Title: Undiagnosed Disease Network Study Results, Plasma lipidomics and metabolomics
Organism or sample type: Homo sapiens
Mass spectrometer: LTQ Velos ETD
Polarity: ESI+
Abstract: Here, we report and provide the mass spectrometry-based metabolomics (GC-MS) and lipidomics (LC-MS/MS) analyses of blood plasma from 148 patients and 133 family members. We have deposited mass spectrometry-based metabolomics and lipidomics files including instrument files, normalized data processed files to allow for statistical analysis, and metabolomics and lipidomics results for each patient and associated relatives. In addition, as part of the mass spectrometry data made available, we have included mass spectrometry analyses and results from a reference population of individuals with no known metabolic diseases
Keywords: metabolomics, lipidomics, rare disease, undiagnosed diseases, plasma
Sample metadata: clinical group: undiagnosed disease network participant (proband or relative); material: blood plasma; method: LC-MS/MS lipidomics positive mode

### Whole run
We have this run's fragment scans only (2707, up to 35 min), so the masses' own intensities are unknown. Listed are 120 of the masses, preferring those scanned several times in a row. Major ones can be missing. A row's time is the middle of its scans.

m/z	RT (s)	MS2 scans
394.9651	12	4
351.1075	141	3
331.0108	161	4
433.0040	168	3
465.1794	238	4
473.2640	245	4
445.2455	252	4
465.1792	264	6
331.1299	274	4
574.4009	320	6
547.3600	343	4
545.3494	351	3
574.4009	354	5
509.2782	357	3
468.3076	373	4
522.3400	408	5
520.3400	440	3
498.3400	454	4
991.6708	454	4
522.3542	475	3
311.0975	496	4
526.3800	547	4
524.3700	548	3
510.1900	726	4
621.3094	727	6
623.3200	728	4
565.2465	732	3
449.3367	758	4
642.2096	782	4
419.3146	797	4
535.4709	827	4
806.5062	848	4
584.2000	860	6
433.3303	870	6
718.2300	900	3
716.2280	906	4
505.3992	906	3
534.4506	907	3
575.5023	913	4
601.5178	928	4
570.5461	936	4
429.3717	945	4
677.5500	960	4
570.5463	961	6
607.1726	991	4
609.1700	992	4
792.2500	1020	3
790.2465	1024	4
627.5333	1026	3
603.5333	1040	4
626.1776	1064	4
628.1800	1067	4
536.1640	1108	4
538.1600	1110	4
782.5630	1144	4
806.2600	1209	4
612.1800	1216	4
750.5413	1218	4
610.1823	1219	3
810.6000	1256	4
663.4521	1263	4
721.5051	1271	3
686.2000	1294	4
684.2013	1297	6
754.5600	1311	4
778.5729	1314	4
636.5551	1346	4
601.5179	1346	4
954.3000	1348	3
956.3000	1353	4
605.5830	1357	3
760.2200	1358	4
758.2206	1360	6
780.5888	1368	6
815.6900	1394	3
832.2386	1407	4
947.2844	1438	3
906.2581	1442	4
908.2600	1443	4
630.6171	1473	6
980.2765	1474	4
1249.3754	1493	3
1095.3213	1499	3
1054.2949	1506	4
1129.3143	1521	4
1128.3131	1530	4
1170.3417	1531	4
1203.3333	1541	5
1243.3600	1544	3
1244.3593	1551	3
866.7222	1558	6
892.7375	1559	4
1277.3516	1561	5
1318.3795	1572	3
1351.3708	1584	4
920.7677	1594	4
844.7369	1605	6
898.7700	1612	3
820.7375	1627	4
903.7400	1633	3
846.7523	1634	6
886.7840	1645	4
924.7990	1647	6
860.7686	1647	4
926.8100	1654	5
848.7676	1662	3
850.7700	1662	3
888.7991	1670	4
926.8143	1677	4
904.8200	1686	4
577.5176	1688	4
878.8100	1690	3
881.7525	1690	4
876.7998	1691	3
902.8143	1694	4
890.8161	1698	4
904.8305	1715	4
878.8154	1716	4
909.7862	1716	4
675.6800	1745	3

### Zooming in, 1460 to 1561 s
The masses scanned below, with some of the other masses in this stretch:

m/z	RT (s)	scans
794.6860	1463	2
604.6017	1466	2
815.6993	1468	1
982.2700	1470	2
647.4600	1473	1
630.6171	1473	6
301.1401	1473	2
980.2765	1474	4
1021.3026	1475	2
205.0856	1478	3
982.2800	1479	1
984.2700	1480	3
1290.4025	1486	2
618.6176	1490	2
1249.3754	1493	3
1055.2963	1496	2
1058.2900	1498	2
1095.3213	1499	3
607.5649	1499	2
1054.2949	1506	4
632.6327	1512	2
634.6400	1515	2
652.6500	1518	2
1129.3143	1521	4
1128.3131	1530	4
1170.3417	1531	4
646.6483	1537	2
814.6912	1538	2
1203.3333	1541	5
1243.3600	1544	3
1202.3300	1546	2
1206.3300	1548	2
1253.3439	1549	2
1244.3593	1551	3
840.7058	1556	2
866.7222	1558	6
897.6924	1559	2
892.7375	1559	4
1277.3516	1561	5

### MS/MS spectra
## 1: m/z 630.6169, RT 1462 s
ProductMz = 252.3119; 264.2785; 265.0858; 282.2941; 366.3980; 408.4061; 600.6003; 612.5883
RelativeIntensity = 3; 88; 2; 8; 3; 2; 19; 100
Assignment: The ion is C42H80NO2+. A better scan would help confirm this.

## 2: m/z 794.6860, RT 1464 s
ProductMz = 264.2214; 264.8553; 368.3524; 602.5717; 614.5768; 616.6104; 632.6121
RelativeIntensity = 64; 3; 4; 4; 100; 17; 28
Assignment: Ion C48H92NO7+, likely [M+H-H2O]+ of C48H93NO8; structure open. A better scan would help confirm this. Estimated probability 0.92.

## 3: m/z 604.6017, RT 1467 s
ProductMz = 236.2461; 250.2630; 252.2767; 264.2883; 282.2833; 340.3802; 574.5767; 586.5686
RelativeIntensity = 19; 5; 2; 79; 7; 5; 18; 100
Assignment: The ion is C40H78NO2+. A better scan would help confirm this. Some main peaks are unassigned, so the spectrum may be mixed.

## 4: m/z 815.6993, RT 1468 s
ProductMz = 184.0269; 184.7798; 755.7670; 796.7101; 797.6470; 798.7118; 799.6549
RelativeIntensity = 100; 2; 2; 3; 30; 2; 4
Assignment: Tentative composition C47H96N2O6P+.

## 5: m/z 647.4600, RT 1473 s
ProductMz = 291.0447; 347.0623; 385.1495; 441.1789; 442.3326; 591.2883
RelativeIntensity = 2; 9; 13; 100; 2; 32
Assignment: Tentative composition C42H64O3P+. A better scan would help confirm this. Some main peaks are unassigned, so the spectrum may be mixed.

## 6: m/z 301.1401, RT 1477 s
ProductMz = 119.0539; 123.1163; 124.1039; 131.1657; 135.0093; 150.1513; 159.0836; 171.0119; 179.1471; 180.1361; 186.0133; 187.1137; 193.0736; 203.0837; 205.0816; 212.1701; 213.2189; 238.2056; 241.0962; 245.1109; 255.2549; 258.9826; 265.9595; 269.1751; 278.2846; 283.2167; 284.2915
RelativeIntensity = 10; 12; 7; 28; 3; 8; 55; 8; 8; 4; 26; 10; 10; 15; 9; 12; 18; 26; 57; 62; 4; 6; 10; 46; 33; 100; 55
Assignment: Tentative composition C16H22NaO4+. A better scan would help confirm this. Some main peaks are unassigned, so the spectrum may be mixed.

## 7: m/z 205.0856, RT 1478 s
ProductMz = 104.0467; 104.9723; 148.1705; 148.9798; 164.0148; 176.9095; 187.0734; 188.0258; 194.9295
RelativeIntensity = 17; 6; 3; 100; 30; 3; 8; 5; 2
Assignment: Tentative composition C12H13O3+. A better scan would help confirm this. Some main peaks are unassigned, so the spectrum may be mixed.

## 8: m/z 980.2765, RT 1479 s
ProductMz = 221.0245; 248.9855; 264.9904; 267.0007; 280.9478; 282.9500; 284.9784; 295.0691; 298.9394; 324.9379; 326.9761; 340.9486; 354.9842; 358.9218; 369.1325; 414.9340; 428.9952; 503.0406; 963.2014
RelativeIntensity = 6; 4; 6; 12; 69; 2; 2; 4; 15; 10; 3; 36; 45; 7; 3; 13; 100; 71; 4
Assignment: Ion C45H51NNaO22+, likely [M+Na]+ of C45H51NO22; structure open. A better scan would help confirm this. Estimated probability 0.91.

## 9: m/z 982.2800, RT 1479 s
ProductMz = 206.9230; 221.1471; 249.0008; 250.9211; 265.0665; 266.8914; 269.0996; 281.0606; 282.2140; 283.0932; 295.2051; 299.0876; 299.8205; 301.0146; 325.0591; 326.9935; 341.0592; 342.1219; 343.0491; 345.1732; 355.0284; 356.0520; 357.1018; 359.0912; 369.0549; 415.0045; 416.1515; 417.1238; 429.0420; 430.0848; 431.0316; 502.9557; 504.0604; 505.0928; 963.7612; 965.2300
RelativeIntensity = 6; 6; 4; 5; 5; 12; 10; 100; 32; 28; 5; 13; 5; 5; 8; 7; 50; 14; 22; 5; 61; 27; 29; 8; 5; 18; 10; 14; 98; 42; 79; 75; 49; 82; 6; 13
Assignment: Tentative composition C43H52NO25+. A better scan would help confirm this. Estimated probability 0.75.

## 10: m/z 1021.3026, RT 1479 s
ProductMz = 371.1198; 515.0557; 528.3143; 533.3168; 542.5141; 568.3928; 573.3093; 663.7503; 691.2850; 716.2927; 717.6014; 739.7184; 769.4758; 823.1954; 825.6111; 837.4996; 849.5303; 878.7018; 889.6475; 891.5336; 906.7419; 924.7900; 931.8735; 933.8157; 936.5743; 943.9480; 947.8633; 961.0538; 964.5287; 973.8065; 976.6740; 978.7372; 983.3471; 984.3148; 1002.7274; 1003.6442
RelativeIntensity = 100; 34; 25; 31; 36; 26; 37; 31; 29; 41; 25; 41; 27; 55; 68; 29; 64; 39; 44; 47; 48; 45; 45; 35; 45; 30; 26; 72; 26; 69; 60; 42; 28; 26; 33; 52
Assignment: Tentative composition C47H54N2NaO22+. Another ion of the same compound would help confirm this.

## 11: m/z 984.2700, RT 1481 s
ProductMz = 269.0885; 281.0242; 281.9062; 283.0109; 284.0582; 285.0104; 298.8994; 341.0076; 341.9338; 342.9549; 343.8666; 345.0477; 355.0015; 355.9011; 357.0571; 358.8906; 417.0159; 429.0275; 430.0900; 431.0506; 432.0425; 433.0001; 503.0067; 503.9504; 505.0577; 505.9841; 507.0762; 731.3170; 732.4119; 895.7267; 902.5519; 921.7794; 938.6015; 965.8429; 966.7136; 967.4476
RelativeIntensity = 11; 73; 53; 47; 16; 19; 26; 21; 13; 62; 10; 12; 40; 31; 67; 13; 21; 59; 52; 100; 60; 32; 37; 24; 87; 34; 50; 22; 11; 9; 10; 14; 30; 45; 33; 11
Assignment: Likely siloxane background ion. A better scan would help confirm this. Estimated probability 0.93.

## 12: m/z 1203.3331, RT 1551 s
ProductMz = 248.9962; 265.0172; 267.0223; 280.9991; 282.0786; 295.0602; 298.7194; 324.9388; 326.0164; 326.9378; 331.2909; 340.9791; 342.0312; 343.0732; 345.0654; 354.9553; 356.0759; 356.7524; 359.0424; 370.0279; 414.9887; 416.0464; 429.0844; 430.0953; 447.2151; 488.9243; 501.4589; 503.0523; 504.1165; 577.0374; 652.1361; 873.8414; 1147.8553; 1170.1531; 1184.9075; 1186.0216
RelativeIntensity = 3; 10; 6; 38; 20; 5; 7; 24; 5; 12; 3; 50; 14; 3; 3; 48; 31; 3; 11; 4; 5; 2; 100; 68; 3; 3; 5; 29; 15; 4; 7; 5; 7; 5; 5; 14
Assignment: Likely siloxane background ion. A better scan would help confirm this. Estimated probability 0.93.

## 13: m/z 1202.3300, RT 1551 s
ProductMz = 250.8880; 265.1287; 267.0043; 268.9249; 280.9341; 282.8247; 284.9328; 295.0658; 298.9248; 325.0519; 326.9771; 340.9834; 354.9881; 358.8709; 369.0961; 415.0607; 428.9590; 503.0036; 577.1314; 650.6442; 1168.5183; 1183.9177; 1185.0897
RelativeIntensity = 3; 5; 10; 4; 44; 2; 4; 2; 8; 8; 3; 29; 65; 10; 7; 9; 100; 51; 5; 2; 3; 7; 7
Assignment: Likely siloxane background ion. A better scan would help confirm this. Estimated probability 0.93.

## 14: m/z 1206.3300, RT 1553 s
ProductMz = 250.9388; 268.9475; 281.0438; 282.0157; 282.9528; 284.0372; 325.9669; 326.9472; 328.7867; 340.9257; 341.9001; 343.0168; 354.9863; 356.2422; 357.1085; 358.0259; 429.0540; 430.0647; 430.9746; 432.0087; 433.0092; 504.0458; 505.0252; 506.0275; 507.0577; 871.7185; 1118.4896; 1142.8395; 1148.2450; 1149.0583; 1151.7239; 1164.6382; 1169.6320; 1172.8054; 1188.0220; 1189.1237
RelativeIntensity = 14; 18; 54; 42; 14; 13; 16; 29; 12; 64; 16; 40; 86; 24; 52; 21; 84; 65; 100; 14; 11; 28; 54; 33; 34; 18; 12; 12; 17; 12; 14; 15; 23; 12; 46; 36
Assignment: Likely siloxane background ion. A better scan would help confirm this. Estimated probability 0.93.

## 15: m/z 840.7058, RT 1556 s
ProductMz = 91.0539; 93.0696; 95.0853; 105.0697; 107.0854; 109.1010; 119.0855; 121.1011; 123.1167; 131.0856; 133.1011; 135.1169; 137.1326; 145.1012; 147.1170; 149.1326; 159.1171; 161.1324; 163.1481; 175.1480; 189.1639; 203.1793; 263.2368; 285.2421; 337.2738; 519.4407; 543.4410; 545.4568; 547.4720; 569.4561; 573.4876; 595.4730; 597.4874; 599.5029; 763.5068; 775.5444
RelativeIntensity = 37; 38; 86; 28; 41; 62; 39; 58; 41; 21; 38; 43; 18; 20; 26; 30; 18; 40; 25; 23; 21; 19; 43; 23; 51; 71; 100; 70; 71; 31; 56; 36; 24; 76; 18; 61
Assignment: Lipid: TG 50:6 (C53H90O6, [M+NH4]+).

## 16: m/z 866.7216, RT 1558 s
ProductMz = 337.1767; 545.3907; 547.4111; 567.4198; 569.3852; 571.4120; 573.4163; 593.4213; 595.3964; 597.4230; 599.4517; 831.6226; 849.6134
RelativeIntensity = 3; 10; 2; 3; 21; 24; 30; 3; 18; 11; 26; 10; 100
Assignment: Tentative composition C55H96NO6+. Some main peaks are unassigned, so the spectrum may be mixed.

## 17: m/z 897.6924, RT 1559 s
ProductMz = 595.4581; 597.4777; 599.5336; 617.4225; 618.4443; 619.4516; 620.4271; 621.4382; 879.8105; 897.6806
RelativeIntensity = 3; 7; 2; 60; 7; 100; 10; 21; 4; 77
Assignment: The ion is C57H94NaO6+. A better scan would help confirm this.

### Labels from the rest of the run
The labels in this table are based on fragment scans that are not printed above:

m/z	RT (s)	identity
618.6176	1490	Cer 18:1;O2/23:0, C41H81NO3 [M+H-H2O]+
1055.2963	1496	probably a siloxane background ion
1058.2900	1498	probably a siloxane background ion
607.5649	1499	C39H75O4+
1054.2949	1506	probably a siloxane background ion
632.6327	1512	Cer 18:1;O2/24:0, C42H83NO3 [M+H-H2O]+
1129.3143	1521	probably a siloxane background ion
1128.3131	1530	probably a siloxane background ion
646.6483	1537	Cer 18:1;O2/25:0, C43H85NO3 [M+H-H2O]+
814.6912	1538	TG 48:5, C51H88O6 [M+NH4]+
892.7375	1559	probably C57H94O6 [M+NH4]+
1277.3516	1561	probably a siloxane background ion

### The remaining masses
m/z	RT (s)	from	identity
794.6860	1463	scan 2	probably C48H93NO8 [M+H-H2O]+
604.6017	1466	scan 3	probably C40H78NO2+ (the spectrum may be mixed)
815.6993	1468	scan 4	tentatively C47H96N2O6P+
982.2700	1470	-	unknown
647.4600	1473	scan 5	tentatively C42H64O3P+ (the spectrum may be mixed)
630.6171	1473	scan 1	probably C42H80NO2+
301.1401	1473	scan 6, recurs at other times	tentatively C16H22NaO4+ (the spectrum may be mixed) (perhaps background, or a peak's tail)
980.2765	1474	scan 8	probably C45H51NO22 [M+Na]+
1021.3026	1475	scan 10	tentatively C47H54N2NaO22+
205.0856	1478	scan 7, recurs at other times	tentatively C12H13O3+ (the spectrum may be mixed) (perhaps background, or a peak's tail)
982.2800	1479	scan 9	tentatively C43H52NO25+
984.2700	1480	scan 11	probably a siloxane background ion
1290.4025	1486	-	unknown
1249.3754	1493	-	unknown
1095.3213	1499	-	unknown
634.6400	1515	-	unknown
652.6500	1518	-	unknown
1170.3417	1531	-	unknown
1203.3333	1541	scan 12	probably a siloxane background ion
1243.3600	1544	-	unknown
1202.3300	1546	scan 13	probably a siloxane background ion
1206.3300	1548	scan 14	probably a siloxane background ion
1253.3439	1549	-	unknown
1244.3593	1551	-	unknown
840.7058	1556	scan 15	TG 50:6, C53H90O6 [M+NH4]+
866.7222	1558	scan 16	tentatively C55H96NO6+ (the spectrum may be mixed)
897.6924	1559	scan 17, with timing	probably [M+Na]+ of the molecule that gives 892.7375 (C57H94O6)

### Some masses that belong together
- At 1559 s, 2 masses probably come from one molecule, C57H94O6: 892.7375 [M+NH4]+ and 897.6924 [M+Na]+.